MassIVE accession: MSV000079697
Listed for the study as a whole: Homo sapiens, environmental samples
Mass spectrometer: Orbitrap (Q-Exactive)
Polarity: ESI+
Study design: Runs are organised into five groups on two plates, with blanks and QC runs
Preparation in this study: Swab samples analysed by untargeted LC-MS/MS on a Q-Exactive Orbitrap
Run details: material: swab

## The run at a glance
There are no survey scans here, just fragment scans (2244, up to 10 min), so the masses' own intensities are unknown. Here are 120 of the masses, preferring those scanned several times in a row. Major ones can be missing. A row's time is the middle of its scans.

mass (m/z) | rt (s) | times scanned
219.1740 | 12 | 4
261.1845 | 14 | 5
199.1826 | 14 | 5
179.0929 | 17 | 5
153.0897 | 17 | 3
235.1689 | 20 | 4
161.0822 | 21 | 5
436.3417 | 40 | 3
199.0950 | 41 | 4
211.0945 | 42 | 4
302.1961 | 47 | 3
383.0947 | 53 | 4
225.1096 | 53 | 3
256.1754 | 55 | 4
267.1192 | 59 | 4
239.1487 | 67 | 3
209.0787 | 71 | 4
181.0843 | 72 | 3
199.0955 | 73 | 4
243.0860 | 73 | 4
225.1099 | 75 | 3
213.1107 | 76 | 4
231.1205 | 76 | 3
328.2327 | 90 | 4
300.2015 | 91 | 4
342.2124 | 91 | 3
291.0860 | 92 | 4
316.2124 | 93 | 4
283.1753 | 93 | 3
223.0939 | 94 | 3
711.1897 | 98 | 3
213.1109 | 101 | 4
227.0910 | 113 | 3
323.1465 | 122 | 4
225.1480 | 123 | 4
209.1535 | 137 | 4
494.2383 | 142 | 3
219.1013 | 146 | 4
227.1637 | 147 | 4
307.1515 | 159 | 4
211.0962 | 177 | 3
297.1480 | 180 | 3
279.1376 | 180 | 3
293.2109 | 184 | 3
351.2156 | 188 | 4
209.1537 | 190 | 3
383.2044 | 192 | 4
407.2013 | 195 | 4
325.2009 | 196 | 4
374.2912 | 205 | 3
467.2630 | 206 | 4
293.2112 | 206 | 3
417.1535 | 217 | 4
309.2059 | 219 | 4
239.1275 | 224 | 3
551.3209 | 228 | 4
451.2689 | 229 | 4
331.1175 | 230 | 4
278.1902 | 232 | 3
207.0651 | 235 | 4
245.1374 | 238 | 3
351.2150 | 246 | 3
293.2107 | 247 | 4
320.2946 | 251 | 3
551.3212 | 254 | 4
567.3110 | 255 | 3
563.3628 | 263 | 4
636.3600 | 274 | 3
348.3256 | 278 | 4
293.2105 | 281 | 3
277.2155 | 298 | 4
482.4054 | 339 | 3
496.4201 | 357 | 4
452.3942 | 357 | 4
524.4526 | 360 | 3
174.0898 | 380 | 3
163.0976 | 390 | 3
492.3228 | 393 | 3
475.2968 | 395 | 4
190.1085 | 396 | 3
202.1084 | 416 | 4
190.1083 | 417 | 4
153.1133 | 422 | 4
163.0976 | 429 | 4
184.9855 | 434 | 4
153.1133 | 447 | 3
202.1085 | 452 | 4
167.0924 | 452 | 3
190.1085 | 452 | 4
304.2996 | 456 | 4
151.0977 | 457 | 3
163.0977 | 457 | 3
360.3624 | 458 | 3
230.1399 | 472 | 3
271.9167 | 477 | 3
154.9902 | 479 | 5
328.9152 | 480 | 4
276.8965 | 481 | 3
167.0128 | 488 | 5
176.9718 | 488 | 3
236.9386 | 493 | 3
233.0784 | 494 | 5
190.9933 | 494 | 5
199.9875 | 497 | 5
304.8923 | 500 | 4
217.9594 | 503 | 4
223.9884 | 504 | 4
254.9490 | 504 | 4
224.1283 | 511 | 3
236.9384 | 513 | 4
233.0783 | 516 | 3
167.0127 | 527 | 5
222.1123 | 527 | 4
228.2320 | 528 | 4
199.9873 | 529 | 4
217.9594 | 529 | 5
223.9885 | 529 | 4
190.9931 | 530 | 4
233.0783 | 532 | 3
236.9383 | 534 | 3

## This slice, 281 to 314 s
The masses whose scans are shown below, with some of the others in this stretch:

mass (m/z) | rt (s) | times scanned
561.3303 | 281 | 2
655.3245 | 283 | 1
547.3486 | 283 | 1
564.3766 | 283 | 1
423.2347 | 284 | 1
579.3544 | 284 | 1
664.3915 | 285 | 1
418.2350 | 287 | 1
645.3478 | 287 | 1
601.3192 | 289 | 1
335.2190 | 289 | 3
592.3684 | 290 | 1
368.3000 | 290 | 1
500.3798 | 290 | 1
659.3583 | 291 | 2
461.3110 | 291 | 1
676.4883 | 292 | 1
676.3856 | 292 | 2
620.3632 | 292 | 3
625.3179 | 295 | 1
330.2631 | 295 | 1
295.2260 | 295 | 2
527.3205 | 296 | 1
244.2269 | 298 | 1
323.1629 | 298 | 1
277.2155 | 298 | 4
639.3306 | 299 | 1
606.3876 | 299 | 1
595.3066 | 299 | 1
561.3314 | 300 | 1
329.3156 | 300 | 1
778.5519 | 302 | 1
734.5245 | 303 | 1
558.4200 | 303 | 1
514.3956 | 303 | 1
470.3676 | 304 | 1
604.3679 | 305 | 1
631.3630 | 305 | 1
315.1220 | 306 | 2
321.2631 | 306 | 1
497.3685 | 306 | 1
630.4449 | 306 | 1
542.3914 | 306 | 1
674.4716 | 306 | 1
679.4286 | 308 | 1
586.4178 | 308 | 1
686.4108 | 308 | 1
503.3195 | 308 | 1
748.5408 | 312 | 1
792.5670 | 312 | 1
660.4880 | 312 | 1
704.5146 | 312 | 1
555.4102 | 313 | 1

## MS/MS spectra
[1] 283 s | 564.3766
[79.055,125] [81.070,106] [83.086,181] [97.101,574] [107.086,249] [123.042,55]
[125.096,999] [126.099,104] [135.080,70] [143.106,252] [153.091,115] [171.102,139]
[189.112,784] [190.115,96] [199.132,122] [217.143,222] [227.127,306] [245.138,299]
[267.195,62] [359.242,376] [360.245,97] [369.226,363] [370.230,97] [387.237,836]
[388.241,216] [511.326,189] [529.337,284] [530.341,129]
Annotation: Ion C28H54NO10+, likely [M+NH4]+ of C28H50O10; structure open.
Peaks:
  m/z 79.055 C6H7+
  m/z 81.070 C6H9+
  m/z 83.086 C6H11+
  m/z 97.101 C7H13+
  m/z 107.086 C8H11+
  m/z 125.096 C8H13O+
  m/z 135.080 C9H11O+
  m/z 143.106 C8H15O2+
  m/z 153.091 C9H13O2+
  m/z 171.102 C9H15O3+
  m/z 189.112 C9H17O4+
  m/z 199.132 C11H19O3+
  m/z 217.143 C11H21O4+
  m/z 227.127 C12H19O4+
  m/z 245.138 C12H21O5+
  m/z 267.195 C16H27O3+
  m/z 359.242 C19H35O6+
  m/z 387.237 C20H35O7+ loss of C8H19NO3
  m/z 511.326 C28H47O8+ loss of 2 H2O + NH3
  m/z 529.337 C28H49O9+ loss of H2O + NH3

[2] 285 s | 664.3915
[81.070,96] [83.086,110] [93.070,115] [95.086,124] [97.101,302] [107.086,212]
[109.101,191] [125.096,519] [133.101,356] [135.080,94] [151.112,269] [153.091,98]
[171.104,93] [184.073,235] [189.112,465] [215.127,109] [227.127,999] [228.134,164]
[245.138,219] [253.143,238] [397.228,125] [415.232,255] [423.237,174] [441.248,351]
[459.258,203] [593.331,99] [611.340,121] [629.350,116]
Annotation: Ion C32H58NO13+, likely [M+NH4]+ of C32H54O13; structure open.
Peaks:
  m/z 81.070 C6H9+
  m/z 83.086 C6H11+
  m/z 93.070 C7H9+
  m/z 95.086 C7H11+
  m/z 97.101 C7H13+
  m/z 107.086 C8H11+
  m/z 109.101 C8H13+
  m/z 125.096 C8H13O+
  m/z 133.101 C10H13+
  m/z 135.080 C9H11O+
  m/z 151.112 C10H15O+
  m/z 153.091 C9H13O2+
  m/z 189.112 C9H17O4+
  m/z 215.127 C11H19O4+
  m/z 227.127 C12H19O4+
  m/z 245.138 C12H21O5+
  m/z 253.143 C14H21O4+
  m/z 415.232 C21H35O8+
  m/z 441.248 C23H37O8+
  m/z 459.258 C23H39O9+
  m/z 593.331 C32H49O10+
  m/z 611.340 C32H51O11+ loss of 2 H2O + NH3
  m/z 629.350 C32H53O12+ loss of H2O + NH3

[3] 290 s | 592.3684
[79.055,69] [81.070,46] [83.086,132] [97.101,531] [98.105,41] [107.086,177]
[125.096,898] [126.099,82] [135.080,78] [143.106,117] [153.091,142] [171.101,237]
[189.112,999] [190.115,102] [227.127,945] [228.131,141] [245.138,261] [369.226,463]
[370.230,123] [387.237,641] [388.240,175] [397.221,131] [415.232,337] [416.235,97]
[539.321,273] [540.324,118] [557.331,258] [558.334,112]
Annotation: Ion C29H54NO11+, likely [M+NH4]+ of C29H50O11; structure open.
Peaks:
  m/z 79.055 C6H7+
  m/z 81.070 C6H9+
  m/z 83.086 C6H11+
  m/z 97.101 C7H13+
  m/z 107.086 C8H11+
  m/z 125.096 C8H13O+
  m/z 135.080 C9H11O+
  m/z 143.106 C8H15O2+
  m/z 153.091 C9H13O2+
  m/z 171.101 C9H15O3+
  m/z 189.112 C9H17O4+
  m/z 227.127 C12H19O4+
  m/z 245.138 C12H21O5+
  m/z 369.226 C20H33O6+
  m/z 387.237 C20H35O7+
  m/z 415.232 C21H35O8+ loss of C8H19NO3
  m/z 539.321 C29H47O9+ loss of 2 H2O + NH3
  m/z 557.331 C29H49O10+ loss of H2O + NH3

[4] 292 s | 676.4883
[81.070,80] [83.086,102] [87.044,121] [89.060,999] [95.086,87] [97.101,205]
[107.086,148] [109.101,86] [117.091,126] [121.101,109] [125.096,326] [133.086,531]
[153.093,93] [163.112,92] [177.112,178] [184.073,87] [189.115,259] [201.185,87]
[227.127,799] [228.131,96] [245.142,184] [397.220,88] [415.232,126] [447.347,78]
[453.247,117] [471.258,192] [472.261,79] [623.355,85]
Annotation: Fragments with one fitting formula: 133.086 C6H13O3+, 125.096 C8H13O+, 121.101 C9H13+, 117.091 C6H13O2+, 109.101 C8H13+, 107.086 C8H11+, 97.101 C7H13+, 95.086 C7H11+, 89.060 C4H9O2+, 87.044 C4H7O2+, 83.086 C6H11+, 81.070 C6H9+.

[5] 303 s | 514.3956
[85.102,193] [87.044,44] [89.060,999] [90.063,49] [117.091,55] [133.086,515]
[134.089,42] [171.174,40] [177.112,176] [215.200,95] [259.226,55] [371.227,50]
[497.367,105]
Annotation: Tentatively CCCCCCCCCOCCOCCOCCOCCOCCOCCOCCOCCO (C25H52O9, [M+NH4]+). Class: Organooxygen compounds.
Chance of each structure for C25H52O9 [M+NH4]+:
  CCCCCCCCCOCCOCCOCCOCCOCCOCCOCCOCCO (65%)
  something else (35%)
Peaks:
  m/z 85.102 C6H13+
  m/z 87.044 C4H7O2+
  m/z 89.060 C4H9O2+
  m/z 117.091 C6H13O2+
  m/z 133.086 C6H13O3+
  m/z 171.174 C11H23O+
  m/z 177.112 C8H17O4+
  m/z 215.200 C13H27O2+
  m/z 259.226 C15H31O3+
  m/z 371.227 C16H35O9+ loss of C9H21N
  m/z 497.367 C25H53O9+ loss of NH3

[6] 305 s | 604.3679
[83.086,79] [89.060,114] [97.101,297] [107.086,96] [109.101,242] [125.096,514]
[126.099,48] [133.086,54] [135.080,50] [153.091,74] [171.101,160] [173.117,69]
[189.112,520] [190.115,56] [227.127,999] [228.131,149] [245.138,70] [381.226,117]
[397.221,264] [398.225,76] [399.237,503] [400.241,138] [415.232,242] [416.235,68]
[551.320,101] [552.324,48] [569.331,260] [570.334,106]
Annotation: Best ion formula, uncertain: C30H54NO11+.
Peaks:
  m/z 83.086 C6H11+
  m/z 89.060 C4H9O2+
  m/z 97.101 C7H13+
  m/z 107.086 C8H11+
  m/z 109.101 C8H13+
  m/z 125.096 C8H13O+
  m/z 133.086 C6H13O3+
  m/z 135.080 C9H11O+
  m/z 153.091 C9H13O2+
  m/z 171.101 C9H15O3+
  m/z 173.117 C9H17O3+
  m/z 189.112 C9H17O4+
  m/z 227.127 C12H19O4+
  m/z 245.138 C12H21O5+
  m/z 381.226 C21H33O6+
  m/z 397.221 C21H33O7+
  m/z 399.237 C21H35O7+
  m/z 415.232 C21H35O8+ loss of C9H19NO3
  m/z 551.320 C30H47O9+ loss of 2 H2O + NH3
  m/z 569.331 C30H49O10+ loss of H2O + NH3

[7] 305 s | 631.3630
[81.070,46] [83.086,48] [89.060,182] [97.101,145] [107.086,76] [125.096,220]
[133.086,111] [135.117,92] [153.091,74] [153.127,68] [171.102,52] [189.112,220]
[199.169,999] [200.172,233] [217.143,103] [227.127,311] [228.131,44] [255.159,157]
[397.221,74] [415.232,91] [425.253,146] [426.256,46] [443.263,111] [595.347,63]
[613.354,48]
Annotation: Fragments with one fitting formula: 171.102 C9H15O3+, 135.117 C10H15+, 133.086 C6H13O3+, 125.096 C8H13O+, 107.086 C8H11+, 97.101 C7H13+, 89.060 C4H9O2+.

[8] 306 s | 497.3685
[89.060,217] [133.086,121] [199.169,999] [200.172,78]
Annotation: Elutes with scan 5, and together they fit one molecule, C25H52O9, as [M+NH4]+ there and [M+H]+ here. That would make the ion C25H53O9+.
Peaks:
  m/z 89.060 C4H9O2+
  m/z 133.086 C6H13O3+
  m/z 199.169 C12H23O2+

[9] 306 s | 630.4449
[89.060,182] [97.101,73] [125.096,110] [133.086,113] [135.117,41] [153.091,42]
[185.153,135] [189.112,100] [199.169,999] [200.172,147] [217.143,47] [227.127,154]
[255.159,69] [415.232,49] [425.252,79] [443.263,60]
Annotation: Tentatively CCCCCCCCCC(=O)OCCOCCOCCOCCOCCOCCOCCOCCOCCOCCO (C30H60O12, [M+NH4]+). A better scan would help confirm this.
Chance of each structure for C30H60O12 [M+NH4]+:
  CCCCCCCCCC(=O)OCCOCCOCCOCCOCCOCCOCCOCCOCCOCCO (54%)
  something else (46%)
Peaks:
  m/z 89.060 C4H9O2+
  m/z 97.101 C7H13+
  m/z 125.096 C8H13O+
  m/z 133.086 C6H13O3+
  m/z 135.117 C10H15+
  m/z 153.091 C9H13O2+
  m/z 185.153 C11H21O2+
  m/z 189.112 C9H17O4+
  m/z 199.169 C12H23O2+
  m/z 217.143 C11H21O4+
  m/z 227.127 C12H19O4+
  m/z 255.159 C14H23O4+

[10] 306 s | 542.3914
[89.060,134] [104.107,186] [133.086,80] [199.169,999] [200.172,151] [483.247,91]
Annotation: Tentatively CCCCCCCCCC(=O)OCCOCCOCCOCCOCCOCCOCCOCCO (C26H52O10, [M+NH4]+).
Chance of each structure for C26H52O10 [M+NH4]+:
  CCCCCCCCCC(=O)OCCOCCOCCOCCOCCOCCOCCOCCO (70%)
  something else (30%)
Peaks:
  m/z 89.060 C4H9O2+
  m/z 133.086 C6H13O3+
  m/z 199.169 C12H23O2+

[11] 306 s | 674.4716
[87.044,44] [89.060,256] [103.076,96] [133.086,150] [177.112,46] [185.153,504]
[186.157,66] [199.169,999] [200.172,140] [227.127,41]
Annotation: Best ion formula, uncertain: C32H68NO13+. A better scan would help confirm this.
Chance of each structure for C32H64O13 [M+NH4]+:
  CCCCCCCCCC(=O)OCCOCCOCCOCCOCCOCCOCCOCCOCCOCCOCCO (47%)
  something else (53%)
Peaks:
  m/z 87.044 C4H7O2+
  m/z 89.060 C4H9O2+
  m/z 103.076 C5H11O2+
  m/z 133.086 C6H13O3+
  m/z 177.112 C8H17O4+
  m/z 185.153 C11H21O2+
  m/z 199.169 C12H23O2+
  m/z 227.127 C12H19O4+

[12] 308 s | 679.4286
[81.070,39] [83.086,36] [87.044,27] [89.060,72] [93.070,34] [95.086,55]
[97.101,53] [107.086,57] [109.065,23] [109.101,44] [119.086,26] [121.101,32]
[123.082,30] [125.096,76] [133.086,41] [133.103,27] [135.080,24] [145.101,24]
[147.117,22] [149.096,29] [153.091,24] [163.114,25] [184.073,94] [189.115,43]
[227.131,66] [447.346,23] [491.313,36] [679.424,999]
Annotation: Fragments with one fitting formula: 147.117 C11H15+, 145.101 C11H13+, 135.080 C9H11O+, 133.086 C6H13O3+, 125.096 C8H13O+, 121.101 C9H13+, 119.086 C9H11+, 109.101 C8H13+, 109.065 C7H9O+, 107.086 C8H11+, 97.101 C7H13+, 95.086 C7H11+, 93.070 C7H9+, 89.060 C4H9O2+, 87.044 C4H7O2+, 83.086 C6H11+, 81.070 C6H9+.

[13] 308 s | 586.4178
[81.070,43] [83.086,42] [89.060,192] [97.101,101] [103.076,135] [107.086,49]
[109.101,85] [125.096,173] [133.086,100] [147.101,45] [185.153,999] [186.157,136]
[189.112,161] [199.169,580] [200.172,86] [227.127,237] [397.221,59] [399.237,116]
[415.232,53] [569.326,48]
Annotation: Tentatively CCCCCCCCC(=O)OCCOCCOCCOCCOCCOCCOCCOCCOCCOC (C28H56O11, [M+NH4]+).
Chance of each structure for C28H56O11 [M+NH4]+:
  CCCCCCCCC(=O)OCCOCCOCCOCCOCCOCCOCCOCCOCCOC (70%)
  something else (30%)
Peaks:
  m/z 81.070 C6H9+
  m/z 83.086 C6H11+
  m/z 89.060 C4H9O2+
  m/z 97.101 C7H13+
  m/z 103.076 C5H11O2+
  m/z 107.086 C8H11+
  m/z 109.101 C8H13+
  m/z 125.096 C8H13O+
  m/z 133.086 C6H13O3+
  m/z 147.101 C7H15O3+
  m/z 185.153 C11H21O2+
  m/z 189.112 C9H17O4+
  m/z 199.169 C12H23O2+
  m/z 227.127 C12H19O4+

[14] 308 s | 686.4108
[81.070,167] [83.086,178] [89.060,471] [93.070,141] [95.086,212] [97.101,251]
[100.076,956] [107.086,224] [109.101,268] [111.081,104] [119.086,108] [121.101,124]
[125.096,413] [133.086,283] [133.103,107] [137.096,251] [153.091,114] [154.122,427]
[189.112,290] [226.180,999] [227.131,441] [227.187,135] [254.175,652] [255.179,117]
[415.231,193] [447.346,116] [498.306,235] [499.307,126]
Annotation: Ranked ion formulas (unconfirmed): C35H60NO12+, score 0.81. If C35H60NO12+: fragment formulas: 498.306 C26H44NO8+, 447.346 C28H47O4+, 415.231 C21H35O8+, 254.175 C14H24NO3+, 226.180 C13H24NO2+, 189.112 C9H17O4+, 154.122 C9H16NO+, 153.091 C9H13O2+, 137.096 C9H13O+, 133.086 C6H13O3+, 125.096 C8H13O+, 121.101 C9H13+, 119.086 C9H11+, 111.081 C7H11O+, 109.101 C8H13+, 107.086 C8H11+, 100.076 C5H10NO+, 97.101 C7H13+, 95.086 C7H11+, 93.070 C7H9+, 89.060 C4H9O2+, 83.086 C6H11+, 81.070 C6H9+.

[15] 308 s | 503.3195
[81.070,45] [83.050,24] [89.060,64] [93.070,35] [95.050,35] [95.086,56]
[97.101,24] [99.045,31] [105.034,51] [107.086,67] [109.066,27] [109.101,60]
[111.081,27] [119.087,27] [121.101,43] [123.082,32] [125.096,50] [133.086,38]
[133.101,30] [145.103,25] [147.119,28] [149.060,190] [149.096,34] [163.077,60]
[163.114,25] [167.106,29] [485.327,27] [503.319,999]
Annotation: Fragments with one fitting formula: 149.096 C10H13O+, 133.101 C10H13+, 133.086 C6H13O3+, 125.096 C8H13O+, 121.101 C9H13+, 111.081 C7H11O+, 109.101 C8H13+, 107.086 C8H11+, 97.101 C7H13+, 95.086 C7H11+, 93.070 C7H9+, 89.060 C4H9O2+, 83.050 C5H7O+, 81.070 C6H9+.

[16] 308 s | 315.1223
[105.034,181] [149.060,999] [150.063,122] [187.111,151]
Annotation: [M+H]+ of C18H18O5; probably Diethylene glycol dibenzoate, O=C(OCCOCCOC(=O)c1ccccc1)c1ccccc1 or a near isomer.
Chance of each structure for C18H18O5 [M+H]+:
  Diethylene glycol dibenzoate, O=C(OCCOCCOC(=O)c1ccccc1)c1ccccc1 (42%)
  something else (58%)
Peaks:
  m/z 105.034 C7H5O+
  m/z 149.060 C9H9O2+ loss of C9H10O3
  m/z 187.111 C13H15O+ loss of C5H4O4

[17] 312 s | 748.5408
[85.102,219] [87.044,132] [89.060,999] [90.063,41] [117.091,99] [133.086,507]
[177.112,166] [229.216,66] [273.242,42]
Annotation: Tentatively CCCCCCCCCCOCCOCCOCCOCCOCCOCCOCCOCCOCCOCCOCCOCCOCCO or a related isomer (C36H74O14, [M+NH4]+). Class: Organooxygen compounds.
Peaks:
  m/z 85.102 C6H13+
  m/z 87.044 C4H7O2+
  m/z 89.060 C4H9O2+
  m/z 117.091 C6H13O2+
  m/z 133.086 C6H13O3+
  m/z 177.112 C8H17O4+
  m/z 229.216 C14H29O2+
  m/z 273.242 C16H33O3+

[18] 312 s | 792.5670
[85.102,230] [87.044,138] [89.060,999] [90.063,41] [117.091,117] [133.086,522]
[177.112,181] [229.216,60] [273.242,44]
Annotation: Tentatively CCCCCCCCCCOCCOCCOCCOCCOCCOCCOCCOCCOCCOCCOCCOCCOCCOCCO or a related isomer (C38H78O15, [M+NH4]+). Class: Organooxygen compounds.
Peaks:
  m/z 85.102 C6H13+
  m/z 87.044 C4H7O2+
  m/z 89.060 C4H9O2+
  m/z 117.091 C6H13O2+
  m/z 133.086 C6H13O3+
  m/z 177.112 C8H17O4+
  m/z 229.216 C14H29O2+
  m/z 273.242 C16H33O3+

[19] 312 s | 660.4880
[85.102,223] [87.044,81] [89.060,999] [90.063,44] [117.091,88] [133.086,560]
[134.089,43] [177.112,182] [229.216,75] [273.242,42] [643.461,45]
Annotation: Tentatively CCCCCCCCCCOCCOCCOCCOCCOCCOCCOCCOCCOCCOCCOCCO or a related isomer (C32H66O12, [M+NH4]+). Class: Organooxygen compounds.
Peaks:
  m/z 85.102 C6H13+
  m/z 87.044 C4H7O2+
  m/z 89.060 C4H9O2+
  m/z 117.091 C6H13O2+
  m/z 133.086 C6H13O3+
  m/z 177.112 C8H17O4+
  m/z 229.216 C14H29O2+
  m/z 273.242 C16H33O3+
  m/z 643.461 C32H67O12+ loss of NH3

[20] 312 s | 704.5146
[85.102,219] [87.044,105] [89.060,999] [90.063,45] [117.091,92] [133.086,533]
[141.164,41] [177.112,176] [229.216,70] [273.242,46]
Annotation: Tentatively CCCCCCCCCCOCCOCCOCCOCCOCCOCCOCCOCCOCCOCCOCCOCCO or a related isomer (C34H70O13, [M+NH4]+). Class: Organooxygen compounds.
Peaks:
  m/z 85.102 C6H13+
  m/z 87.044 C4H7O2+
  m/z 89.060 C4H9O2+
  m/z 117.091 C6H13O2+
  m/z 133.086 C6H13O3+
  m/z 141.164 C10H21+
  m/z 177.112 C8H17O4+
  m/z 229.216 C14H29O2+
  m/z 273.242 C16H33O3+

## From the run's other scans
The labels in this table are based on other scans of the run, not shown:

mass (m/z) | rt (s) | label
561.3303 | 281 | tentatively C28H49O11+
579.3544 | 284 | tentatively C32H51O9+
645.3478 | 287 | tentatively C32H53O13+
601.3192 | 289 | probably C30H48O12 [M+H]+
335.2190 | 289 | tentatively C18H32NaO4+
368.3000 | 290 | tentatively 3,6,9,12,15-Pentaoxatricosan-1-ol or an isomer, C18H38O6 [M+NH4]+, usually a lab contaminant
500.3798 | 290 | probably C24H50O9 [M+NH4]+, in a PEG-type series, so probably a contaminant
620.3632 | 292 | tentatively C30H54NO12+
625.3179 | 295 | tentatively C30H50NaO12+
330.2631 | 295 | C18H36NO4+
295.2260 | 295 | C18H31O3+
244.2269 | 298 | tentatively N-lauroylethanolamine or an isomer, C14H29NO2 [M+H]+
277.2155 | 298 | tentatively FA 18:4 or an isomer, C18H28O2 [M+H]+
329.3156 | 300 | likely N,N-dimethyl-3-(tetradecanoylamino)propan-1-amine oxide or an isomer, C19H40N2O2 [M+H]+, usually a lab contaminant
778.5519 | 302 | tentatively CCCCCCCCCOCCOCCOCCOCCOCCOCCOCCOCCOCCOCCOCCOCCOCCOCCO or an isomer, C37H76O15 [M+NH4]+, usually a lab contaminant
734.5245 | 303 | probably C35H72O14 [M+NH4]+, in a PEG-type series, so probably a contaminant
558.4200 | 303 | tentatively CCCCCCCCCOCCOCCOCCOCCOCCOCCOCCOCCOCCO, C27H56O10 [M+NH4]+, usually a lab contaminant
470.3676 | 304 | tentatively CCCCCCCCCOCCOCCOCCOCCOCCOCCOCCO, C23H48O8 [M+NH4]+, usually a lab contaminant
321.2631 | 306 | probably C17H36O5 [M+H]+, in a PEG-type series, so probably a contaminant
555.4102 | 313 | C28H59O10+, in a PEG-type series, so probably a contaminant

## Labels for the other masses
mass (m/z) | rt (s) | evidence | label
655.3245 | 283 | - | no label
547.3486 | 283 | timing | probably [M+H]+ of the molecule that gives 564.3766 (C28H50O10)
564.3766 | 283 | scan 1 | probably C28H50O10 [M+NH4]+
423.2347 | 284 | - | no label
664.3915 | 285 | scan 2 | probably C32H54O13 [M+NH4]+
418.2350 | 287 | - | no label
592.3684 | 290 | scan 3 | probably C29H50O11 [M+NH4]+
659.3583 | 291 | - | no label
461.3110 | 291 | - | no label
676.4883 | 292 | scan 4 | no label
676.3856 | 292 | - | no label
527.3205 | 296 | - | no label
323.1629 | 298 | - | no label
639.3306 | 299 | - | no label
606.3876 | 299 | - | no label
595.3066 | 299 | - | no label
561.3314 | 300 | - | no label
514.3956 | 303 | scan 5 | tentatively CCCCCCCCCOCCOCCOCCOCCOCCOCCOCCOCCO, C25H52O9 [M+NH4]+, usually a lab contaminant
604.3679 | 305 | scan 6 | tentatively C30H54NO11+
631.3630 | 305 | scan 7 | no label
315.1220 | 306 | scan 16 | likely Diethylene glycol dibenzoate or an isomer, C18H18O5 [M+H]+, usually a lab contaminant
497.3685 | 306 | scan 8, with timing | probably [M+H]+ of the molecule that gives 514.3956 (tentatively CCCCCCCCCOCCOCCOCCOCCOCCOCCOCCOCCO), usually a lab contaminant
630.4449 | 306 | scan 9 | tentatively CCCCCCCCCC(=O)OCCOCCOCCOCCOCCOCCOCCOCCOCCOCCO, C30H60O12 [M+NH4]+, usually a lab contaminant
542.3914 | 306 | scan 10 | tentatively CCCCCCCCCC(=O)OCCOCCOCCOCCOCCOCCOCCOCCO, C26H52O10 [M+NH4]+, usually a lab contaminant
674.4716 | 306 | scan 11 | tentatively C32H68NO13+
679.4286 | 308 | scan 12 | no label
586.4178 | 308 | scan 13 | tentatively CCCCCCCCC(=O)OCCOCCOCCOCCOCCOCCOCCOCCOCCOC, C28H56O11 [M+NH4]+, usually a lab contaminant
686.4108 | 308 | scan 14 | no label
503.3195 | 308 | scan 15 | no label
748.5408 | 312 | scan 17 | tentatively CCCCCCCCCCOCCOCCOCCOCCOCCOCCOCCOCCOCCOCCOCCOCCOCCO or an isomer, C36H74O14 [M+NH4]+, usually a lab contaminant
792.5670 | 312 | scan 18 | tentatively CCCCCCCCCCOCCOCCOCCOCCOCCOCCOCCOCCOCCOCCOCCOCCOCCOCCO or an isomer, C38H78O15 [M+NH4]+, usually a lab contaminant
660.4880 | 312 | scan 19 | tentatively CCCCCCCCCCOCCOCCOCCOCCOCCOCCOCCOCCOCCOCCOCCO or an isomer, C32H66O12 [M+NH4]+, usually a lab contaminant
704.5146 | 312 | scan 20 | tentatively CCCCCCCCCCOCCOCCOCCOCCOCCOCCOCCOCCOCCOCCOCCOCCO or an isomer, C34H70O13 [M+NH4]+, usually a lab contaminant

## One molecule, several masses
- At 283 s, 2 masses probably come from one molecule, C28H50O10: 564.3766 [M+NH4]+ and 547.3486 [M+H]+.
- At 303 s, 2 masses probably come from one molecule, tentatively CCCCCCCCCOCCOCCOCCOCCOCCOCCOCCOCCO (C25H52O9), usually a lab contaminant: 514.3956 [M+NH4]+ and 497.3685 [M+H]+.